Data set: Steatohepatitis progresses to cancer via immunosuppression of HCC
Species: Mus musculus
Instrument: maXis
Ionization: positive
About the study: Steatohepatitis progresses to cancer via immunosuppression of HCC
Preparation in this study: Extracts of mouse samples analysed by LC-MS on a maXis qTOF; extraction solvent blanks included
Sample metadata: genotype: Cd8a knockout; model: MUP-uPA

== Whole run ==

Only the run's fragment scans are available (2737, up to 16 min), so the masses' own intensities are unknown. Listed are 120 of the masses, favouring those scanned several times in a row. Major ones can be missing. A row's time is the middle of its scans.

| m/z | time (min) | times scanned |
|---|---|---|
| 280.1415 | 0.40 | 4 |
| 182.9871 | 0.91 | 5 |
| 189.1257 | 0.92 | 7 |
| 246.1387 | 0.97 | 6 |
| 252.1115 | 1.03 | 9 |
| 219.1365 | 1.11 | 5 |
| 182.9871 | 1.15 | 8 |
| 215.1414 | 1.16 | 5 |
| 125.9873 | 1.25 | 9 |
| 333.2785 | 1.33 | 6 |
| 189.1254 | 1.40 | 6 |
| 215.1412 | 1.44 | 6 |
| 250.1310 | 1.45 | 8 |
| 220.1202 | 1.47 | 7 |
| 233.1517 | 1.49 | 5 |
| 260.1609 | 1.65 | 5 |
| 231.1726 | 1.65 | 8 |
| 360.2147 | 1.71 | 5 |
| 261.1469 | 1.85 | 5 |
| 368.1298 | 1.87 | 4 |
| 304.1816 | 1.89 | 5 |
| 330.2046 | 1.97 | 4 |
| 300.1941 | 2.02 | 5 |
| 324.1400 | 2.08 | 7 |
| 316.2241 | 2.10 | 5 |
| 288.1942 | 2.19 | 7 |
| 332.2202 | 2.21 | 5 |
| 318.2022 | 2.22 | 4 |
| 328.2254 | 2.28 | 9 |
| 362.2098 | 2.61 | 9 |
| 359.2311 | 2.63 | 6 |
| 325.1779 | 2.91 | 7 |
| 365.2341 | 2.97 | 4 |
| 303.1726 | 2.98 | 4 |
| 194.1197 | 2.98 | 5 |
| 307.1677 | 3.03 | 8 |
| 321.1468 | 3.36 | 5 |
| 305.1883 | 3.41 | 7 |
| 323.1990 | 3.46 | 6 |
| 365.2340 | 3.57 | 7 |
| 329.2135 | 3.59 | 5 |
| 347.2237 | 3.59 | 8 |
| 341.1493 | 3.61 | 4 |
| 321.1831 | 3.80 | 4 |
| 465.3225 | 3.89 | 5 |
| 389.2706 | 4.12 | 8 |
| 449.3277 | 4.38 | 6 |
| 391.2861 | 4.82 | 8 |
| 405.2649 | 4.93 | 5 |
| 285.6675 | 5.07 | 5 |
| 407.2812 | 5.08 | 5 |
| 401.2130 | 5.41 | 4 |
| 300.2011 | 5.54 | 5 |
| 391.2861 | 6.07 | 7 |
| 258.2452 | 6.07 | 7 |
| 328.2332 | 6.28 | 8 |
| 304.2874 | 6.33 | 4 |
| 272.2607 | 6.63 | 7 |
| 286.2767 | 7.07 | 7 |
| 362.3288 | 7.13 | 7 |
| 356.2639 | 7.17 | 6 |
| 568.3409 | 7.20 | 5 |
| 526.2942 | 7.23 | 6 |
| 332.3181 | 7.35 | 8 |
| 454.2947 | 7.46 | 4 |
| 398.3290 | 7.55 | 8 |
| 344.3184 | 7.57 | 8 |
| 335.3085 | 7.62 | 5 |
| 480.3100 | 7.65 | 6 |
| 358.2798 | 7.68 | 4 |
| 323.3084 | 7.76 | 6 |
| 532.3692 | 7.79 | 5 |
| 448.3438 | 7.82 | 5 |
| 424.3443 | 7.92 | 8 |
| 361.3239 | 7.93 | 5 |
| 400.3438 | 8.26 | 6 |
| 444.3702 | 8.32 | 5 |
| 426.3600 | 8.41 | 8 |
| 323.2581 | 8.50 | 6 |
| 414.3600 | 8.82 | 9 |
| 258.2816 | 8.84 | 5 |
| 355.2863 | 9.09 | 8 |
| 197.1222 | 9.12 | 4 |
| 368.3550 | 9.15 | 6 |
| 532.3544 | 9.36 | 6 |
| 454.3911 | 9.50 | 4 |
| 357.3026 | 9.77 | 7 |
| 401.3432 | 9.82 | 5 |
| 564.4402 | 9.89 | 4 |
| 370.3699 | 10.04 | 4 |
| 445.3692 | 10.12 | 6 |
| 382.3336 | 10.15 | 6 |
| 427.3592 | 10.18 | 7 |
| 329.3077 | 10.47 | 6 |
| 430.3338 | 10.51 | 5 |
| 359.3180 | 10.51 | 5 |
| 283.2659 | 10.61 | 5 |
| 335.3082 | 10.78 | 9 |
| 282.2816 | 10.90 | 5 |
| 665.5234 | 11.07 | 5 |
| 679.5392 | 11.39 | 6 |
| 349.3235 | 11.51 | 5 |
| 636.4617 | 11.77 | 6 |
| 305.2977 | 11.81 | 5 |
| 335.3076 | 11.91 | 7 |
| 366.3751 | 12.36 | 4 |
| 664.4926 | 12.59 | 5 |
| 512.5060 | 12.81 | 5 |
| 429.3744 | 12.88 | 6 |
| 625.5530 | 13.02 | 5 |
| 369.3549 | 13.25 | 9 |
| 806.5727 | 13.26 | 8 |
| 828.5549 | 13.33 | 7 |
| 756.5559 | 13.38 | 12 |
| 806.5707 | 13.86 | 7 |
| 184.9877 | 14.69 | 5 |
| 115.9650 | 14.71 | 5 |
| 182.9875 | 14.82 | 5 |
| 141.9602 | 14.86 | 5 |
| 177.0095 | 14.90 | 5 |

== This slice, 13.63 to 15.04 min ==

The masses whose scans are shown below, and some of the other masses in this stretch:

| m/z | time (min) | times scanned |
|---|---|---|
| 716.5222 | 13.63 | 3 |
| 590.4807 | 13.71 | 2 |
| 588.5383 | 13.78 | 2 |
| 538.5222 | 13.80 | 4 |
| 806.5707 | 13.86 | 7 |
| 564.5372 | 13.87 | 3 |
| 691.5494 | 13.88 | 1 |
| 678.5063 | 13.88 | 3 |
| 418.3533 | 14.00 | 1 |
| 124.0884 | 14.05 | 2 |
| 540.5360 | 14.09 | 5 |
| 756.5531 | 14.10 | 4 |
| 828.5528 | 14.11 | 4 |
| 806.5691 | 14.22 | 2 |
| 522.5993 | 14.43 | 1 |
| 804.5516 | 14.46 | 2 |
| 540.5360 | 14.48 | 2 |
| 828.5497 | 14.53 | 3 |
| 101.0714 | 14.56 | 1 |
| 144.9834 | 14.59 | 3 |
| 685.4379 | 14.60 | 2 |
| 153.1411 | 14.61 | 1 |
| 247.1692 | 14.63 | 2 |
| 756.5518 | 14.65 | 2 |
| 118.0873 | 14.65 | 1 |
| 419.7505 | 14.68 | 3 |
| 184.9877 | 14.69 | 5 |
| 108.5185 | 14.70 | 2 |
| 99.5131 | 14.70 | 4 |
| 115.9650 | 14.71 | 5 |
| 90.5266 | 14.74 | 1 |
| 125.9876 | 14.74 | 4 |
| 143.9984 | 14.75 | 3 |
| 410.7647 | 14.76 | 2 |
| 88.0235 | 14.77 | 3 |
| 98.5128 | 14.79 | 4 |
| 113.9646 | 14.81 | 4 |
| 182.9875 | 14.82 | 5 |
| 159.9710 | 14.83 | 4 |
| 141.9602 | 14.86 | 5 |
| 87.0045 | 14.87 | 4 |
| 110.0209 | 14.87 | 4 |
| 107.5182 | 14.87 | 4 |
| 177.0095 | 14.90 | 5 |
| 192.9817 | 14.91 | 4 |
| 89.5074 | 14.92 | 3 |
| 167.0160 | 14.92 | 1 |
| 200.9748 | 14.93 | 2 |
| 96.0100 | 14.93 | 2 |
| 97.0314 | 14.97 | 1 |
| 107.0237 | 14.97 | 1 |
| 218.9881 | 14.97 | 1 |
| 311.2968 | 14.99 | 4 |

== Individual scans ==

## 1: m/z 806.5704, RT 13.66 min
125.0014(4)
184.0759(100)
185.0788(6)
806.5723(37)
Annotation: PC 38:6, C46H80NO8P, [M+H]+; phosphatidylcholine by its class-specific fragments.

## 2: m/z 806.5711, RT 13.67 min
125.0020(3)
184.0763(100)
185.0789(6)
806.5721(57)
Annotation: Likely formula C46H80NO8P ([M+H]+, ion C46H81NO8P+). (p = 0.94) Likely class: Glycerophospholipids.

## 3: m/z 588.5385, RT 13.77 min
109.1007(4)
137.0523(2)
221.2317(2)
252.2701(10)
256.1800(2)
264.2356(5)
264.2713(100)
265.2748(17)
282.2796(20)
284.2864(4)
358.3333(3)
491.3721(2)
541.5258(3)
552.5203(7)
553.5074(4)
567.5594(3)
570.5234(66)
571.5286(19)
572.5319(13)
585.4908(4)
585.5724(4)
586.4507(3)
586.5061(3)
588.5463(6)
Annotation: Likely formula C38H69NO3 ([M+H]+, ion C38H70NO3+). (p = 0.97). Likely class: Sphingolipids.
Assigned peaks:
  252.2701: C17H34N+
  264.2356: C17H30NO+
  264.2713: C18H34N+
  282.2796: C18H36NO+
  552.5203: C38H66NO+ (2 H2O lost)
  553.5074: C38H65O2+ (H2O + NH3 lost)
  570.5234: C38H68NO2+ (H2O lost)
  588.5463: C38H70NO3+ precursor

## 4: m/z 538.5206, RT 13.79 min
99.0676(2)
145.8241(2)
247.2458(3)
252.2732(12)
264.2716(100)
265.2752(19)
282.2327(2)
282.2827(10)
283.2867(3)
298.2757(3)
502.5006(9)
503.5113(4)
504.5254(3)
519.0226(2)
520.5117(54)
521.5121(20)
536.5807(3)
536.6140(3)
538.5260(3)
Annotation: Fragments are those of a ceramide. Mass fits Cer 18:1;O2/16:0, C34H67NO3, as [M+H]+.
Assigned peaks:
  252.2732: C17H34N+
  264.2716: C18H34N+
  282.2827: C18H36NO+
  502.5006: C34H64NO+ (2 H2O lost)
  520.5117: C34H66NO2+ (H2O lost)
  538.5260: C34H68NO3+ precursor

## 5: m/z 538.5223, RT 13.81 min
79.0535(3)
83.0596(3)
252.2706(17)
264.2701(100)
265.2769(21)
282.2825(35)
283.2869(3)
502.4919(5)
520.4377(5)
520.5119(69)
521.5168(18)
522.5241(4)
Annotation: The fragments point to ceramide: Cer 18:1;O2/16:0, C34H67NO3, [M+H]+.
Assigned peaks:
  252.2706: C17H34N+
  264.2701: C18H34N+
  282.2825: C18H36NO+
  520.5119: C34H66NO2+ (H2O lost)

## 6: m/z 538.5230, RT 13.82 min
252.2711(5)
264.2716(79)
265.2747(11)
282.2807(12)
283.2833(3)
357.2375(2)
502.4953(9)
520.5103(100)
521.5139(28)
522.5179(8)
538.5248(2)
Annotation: Cer 18:1;O2/16:0, C34H67NO3, [M+H]+; ceramide by its class-specific fragments.
Assigned peaks:
  252.2711: C17H34N+
  264.2716: C18H34N+
  282.2807: C18H36NO+
  520.5103: C34H66NO2+ (H2O lost)
  538.5248: C34H68NO3+ precursor

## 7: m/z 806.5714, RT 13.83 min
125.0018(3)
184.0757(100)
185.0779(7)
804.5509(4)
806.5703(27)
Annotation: Level 3: PC 38:6 | C46H80NO8P | [M+H]+.

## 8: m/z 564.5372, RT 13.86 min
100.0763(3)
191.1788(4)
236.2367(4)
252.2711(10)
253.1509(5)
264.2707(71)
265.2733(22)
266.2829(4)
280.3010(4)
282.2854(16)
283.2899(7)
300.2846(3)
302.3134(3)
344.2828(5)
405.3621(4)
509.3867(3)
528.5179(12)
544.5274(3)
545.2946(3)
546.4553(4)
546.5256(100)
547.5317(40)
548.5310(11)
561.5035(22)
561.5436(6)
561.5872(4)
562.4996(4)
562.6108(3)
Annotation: Lipid: Cer 18:1;O2/18:1 (C36H69NO3, [M+H]+). Double-bond positions are not determined.
Assigned peaks:
  236.2367: C16H30N+
  252.2711: C17H34N+
  264.2707: C18H34N+
  528.5179: C36H66NO+ (2 H2O lost)
  546.5256: C36H68NO2+ (H2O lost)

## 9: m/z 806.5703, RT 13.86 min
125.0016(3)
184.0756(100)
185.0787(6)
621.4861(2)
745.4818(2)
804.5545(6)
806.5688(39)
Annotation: [M+H]+ of PC 38:6, C46H80NO8P (rule-based lipid annotation).

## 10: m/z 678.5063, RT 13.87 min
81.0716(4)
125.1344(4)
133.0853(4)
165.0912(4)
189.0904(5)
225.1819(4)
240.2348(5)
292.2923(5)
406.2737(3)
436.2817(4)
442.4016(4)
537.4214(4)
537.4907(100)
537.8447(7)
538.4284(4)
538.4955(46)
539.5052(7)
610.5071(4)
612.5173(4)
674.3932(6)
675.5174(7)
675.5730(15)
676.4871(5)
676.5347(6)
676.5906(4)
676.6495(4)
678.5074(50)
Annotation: Lipid: PE 31:0 (C36H72NO8P, [M+H]+). Sum composition; the individual chains are not resolved.
Assigned peaks:
  81.0716: C6H9+
  125.1344: C9H17+
  165.0912: C10H13O2+
  189.0904: C12H13O2+
  240.2348: C15H30NO+
  436.2817: C21H43NO6P+
  537.4907: C34H65O4+
  538.4284: C28H61NO6P+
  678.5074: C36H73NO8P+ precursor

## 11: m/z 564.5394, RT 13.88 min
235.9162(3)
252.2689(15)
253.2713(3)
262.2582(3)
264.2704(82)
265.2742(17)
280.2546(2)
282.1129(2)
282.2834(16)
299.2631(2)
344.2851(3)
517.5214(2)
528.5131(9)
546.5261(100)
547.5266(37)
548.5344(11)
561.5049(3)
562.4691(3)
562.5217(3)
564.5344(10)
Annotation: Cer 18:1;O2/18:1, C36H69NO3, [M+H]+; ceramide by its class-specific fragments.
Assigned peaks:
  252.2689: C17H34N+
  264.2704: C18H34N+
  282.2834: C18H36NO+
  528.5131: C36H66NO+ (2 H2O lost)
  546.5261: C36H68NO2+ (H2O lost)
  564.5344: C36H70NO3+ precursor

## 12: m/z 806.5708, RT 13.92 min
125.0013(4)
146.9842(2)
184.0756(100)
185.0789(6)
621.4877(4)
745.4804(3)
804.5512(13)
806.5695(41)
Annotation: Likely formula C46H80NO8P ([M+H]+, ion C46H81NO8P+). (p = 0.94) Likely class: Glycerophospholipids.

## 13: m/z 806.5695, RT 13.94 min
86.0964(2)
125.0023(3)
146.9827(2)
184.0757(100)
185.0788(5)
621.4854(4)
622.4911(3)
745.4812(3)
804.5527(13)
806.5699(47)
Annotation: Likely formula C46H80NO8P ([M+H]+, ion C46H81NO8P+). (p = 0.94) Likely class: Glycerophospholipids.

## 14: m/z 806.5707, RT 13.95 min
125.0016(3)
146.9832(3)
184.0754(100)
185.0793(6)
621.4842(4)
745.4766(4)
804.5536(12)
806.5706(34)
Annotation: Likely formula C46H80NO8P ([M+H]+, ion C46H81NO8P+). (p = 0.94)

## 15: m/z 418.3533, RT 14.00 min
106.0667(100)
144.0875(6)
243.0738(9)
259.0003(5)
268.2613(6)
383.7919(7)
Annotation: Tentative formulas, best first: C23H48NO5+, score 0.43. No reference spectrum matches.

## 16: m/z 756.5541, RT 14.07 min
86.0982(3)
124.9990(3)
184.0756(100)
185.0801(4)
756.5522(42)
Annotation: phosphatidylcholine; PC 34:3; C42H78NO8P; [M+H]+.

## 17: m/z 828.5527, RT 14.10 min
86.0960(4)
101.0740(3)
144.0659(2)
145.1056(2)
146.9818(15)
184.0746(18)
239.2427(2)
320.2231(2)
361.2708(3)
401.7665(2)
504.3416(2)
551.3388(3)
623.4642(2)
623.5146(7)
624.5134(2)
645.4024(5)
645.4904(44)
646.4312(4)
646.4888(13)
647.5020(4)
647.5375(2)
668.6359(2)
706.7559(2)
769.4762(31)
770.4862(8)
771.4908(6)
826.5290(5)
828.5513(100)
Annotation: Ion formula C46H80NNaO8P+; adduct and structure open. (p = 0.98). Likely class: Glycerophospholipids.
Assigned peaks:
  86.0960: C5H12N+
  146.9818: C2H5NaO4P+
  645.4024: C37H58O7P+
  769.4762: C43H71NaO8P+ (C3H9N lost)
  770.4862: C42H70NNaO8P+ (C4H10 lost)
  828.5513: C46H80NNaO8P+ precursor

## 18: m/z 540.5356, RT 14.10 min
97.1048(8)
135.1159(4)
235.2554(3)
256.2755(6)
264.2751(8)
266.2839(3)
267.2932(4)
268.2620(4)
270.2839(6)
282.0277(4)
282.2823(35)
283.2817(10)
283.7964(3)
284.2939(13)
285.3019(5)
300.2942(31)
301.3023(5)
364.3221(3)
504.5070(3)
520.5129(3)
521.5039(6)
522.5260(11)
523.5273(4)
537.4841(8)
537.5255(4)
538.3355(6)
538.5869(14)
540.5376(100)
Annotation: Tentative composition C34H70NO3+. (p = 0.54).
Assigned peaks:
  266.2839: C18H36N+
  270.2839: C17H36NO+
  282.2823: C18H36NO+
  284.2939: C18H38NO+
  300.2942: C18H38NO2+
  522.5260: C34H68NO2+ (H2O lost)
  540.5376: C34H70NO3+ precursor

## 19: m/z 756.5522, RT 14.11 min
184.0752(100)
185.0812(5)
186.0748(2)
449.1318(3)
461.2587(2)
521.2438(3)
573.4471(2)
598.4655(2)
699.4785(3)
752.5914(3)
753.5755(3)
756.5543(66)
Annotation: Likely formula C42H78NO8P ([M+H]+, ion C42H79NO8P+). (p = 0.95) Likely class: Glycerophospholipids.

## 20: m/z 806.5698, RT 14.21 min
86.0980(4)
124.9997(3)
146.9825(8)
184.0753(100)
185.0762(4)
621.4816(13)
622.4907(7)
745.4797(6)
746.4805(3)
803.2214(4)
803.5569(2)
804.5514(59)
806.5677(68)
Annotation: Likely formula C46H80NO8P ([M+H]+, ion C46H81NO8P+). (p = 0.94) Likely class: Glycerophospholipids.

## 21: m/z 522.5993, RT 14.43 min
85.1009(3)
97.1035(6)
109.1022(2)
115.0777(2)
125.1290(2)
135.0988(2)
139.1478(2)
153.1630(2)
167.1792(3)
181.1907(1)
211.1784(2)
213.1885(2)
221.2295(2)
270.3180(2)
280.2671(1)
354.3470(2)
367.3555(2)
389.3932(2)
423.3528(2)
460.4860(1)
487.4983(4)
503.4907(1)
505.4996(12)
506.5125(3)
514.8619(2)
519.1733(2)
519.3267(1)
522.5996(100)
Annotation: Low-mass fragments fit 167.1792 C12H23+, 139.1478 C10H19+, 97.1035 C7H13+, 85.1009 C6H13+. Formula: undetermined. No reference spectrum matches.

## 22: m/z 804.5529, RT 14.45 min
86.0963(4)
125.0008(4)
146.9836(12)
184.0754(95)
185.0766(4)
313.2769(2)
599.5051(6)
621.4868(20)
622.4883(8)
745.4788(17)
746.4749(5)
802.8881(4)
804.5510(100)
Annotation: Ion formula C44H80NNaO8P+; adduct and structure open. (p = 0.98).
Assigned peaks:
  86.0963: C5H12N+
  745.4788: C41H71NaO8P+ (C3H9N lost)
  746.4749: C40H70NNaO8P+ (C4H10 lost)
  804.5510: C44H80NNaO8P+ precursor

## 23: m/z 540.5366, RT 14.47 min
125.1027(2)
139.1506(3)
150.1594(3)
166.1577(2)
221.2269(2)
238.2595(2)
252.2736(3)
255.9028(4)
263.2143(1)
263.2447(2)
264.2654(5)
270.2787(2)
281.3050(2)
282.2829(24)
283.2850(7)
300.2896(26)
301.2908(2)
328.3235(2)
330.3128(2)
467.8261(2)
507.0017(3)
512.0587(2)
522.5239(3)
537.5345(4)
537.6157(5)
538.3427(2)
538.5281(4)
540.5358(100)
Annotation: Tentative composition C34H70NO3+. (p = 0.80).
Assigned peaks:
  139.1506: C10H19+
  221.2269: C16H29+
  270.2787: C17H36NO+
  282.2829: C18H36NO+
  300.2896: C18H38NO2+
  328.3235: C20H42NO2+
  522.5239: C34H68NO2+ (H2O lost)
  540.5358: C34H70NO3+ precursor

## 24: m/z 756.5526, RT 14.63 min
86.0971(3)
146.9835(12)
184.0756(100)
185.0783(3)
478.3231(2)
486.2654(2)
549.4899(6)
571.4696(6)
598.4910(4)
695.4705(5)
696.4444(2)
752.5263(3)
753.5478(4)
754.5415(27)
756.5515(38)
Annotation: [M+H]+ of PC 34:3, C42H78NO8P. (p = 0.92).
Assigned peaks:
  146.9835: C4H4O4P+
  756.5515: C42H79NO8P+ precursor

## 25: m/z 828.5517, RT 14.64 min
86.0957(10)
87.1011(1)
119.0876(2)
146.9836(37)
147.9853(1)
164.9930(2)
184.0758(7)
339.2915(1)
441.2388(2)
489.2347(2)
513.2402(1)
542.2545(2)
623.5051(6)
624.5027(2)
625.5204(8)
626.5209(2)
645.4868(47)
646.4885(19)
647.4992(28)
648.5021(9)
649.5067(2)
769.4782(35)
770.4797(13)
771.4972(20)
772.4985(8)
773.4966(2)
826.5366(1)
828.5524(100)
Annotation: Ion formula C46H80NNaO8P+; adduct and structure open. (p = 0.98). Likely class: Glycerophospholipids.
Assigned peaks:
  86.0957: C5H12N+
  119.0876: C9H11+
  164.9930: C2H7NaO5P+
  769.4782: C43H71NaO8P+ (C3H9N lost)
  771.4972: C43H73NaO8P+ (C3H7N lost)
  828.5524: C46H80NNaO8P+ precursor

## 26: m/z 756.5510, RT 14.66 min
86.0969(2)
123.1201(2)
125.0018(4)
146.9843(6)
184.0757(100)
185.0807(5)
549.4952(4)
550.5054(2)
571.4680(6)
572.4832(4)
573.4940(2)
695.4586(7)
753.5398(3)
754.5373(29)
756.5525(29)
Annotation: Likely formula C42H78NO8P ([M+H]+, ion C42H79NO8P+). (p = 0.84). Likely class: Glycerophospholipids.
Assigned peaks:
  125.0018: C2H6O4P+
  146.9843: C4H4O4P+
  756.5525: C42H79NO8P+ precursor

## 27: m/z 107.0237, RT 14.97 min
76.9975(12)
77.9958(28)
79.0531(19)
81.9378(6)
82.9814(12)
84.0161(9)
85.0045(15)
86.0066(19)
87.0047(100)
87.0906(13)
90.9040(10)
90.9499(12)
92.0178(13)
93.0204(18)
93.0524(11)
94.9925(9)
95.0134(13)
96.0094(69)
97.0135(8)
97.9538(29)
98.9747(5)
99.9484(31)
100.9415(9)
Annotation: Formula: undetermined. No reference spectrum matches.

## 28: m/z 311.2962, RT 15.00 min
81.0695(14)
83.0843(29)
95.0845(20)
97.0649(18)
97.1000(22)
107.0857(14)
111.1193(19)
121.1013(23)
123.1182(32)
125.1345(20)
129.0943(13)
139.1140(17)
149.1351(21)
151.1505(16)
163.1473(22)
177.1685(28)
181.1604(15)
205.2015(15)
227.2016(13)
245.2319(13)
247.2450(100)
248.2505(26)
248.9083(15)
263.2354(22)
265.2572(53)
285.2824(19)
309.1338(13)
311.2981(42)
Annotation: [M+H]+ of FA 18:1 ethyl ester, C20H38O2. (p = 0.94).
Assigned peaks:
  81.0695: C6H9+
  83.0843: C6H11+
  95.0845: C7H11+
  97.0649: C6H9O+
  107.0857: C8H11+
  111.1193: C8H15+
  121.1013: C9H13+
  123.1182: C9H15+
  125.1345: C9H17+
  139.1140: C9H15O+
  149.1351: C11H17+
  151.1505: C11H19+
  181.1604: C12H21O+
  227.2016: C14H27O2+ (C6H12 lost)
  247.2450: C18H31+
  265.2572: C18H33O+ (C2H6O lost)
  285.2824: C18H37O2+ (C2H2 lost)
  311.2981: C20H39O2+ precursor

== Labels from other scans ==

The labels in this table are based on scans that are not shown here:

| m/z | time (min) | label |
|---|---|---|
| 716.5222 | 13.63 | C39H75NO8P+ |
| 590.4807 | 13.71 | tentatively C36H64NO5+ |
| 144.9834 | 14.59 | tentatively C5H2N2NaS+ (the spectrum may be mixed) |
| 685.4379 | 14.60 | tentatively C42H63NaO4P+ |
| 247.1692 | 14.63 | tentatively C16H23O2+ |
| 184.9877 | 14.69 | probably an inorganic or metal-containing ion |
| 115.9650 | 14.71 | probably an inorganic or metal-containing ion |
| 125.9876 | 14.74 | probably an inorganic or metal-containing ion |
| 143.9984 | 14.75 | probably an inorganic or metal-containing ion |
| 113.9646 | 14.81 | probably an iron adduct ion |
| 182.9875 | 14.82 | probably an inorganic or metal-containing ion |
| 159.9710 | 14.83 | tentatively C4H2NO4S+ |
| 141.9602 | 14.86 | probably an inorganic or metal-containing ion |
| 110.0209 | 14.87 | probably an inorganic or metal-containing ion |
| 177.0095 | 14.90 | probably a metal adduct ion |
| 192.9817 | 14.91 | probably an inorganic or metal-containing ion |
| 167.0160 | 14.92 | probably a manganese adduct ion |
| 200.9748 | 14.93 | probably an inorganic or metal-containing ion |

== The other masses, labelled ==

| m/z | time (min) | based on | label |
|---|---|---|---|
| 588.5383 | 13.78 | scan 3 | probably C38H69NO3 [M+H]+ |
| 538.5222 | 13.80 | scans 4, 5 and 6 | Cer 18:1;O2/16:0, C34H67NO3 [M+H]+ |
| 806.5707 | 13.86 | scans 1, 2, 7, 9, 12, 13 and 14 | PC 38:6, C46H80NO8P [M+H]+ |
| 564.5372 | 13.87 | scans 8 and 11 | Cer 18:1;O2/18:1, C36H69NO3 [M+H]+ |
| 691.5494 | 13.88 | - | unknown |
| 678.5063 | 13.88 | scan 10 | PE 31:0, C36H72NO8P [M+H]+ |
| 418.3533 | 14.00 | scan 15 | unknown |
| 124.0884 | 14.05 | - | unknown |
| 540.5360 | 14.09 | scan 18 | tentatively C34H70NO3+ |
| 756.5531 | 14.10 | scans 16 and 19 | PC 34:3, C42H78NO8P [M+H]+ |
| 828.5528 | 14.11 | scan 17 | C46H80NNaO8P+ |
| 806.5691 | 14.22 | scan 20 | probably C46H80NO8P [M+H]+ |
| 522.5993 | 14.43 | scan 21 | unknown |
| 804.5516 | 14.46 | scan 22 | C44H80NNaO8P+ |
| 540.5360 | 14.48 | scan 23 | tentatively C34H70NO3+ |
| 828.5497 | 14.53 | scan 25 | C46H80NNaO8P+ |
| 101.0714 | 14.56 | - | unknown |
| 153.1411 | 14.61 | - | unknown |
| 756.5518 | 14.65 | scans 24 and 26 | PC 34:3, C42H78NO8P [M+H]+ |
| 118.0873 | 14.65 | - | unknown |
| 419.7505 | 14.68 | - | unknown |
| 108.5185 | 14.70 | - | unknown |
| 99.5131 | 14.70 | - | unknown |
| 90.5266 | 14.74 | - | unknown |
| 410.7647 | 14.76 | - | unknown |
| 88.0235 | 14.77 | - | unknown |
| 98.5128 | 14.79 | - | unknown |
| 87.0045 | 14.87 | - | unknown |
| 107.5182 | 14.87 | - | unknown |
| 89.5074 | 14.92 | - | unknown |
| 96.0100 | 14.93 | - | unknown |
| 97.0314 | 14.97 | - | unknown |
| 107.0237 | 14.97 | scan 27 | unknown |
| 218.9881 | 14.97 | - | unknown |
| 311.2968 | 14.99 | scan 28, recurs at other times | FA 18:1 ethyl ester, C20H38O2 [M+H]+ (perhaps background, or a peak's tail) |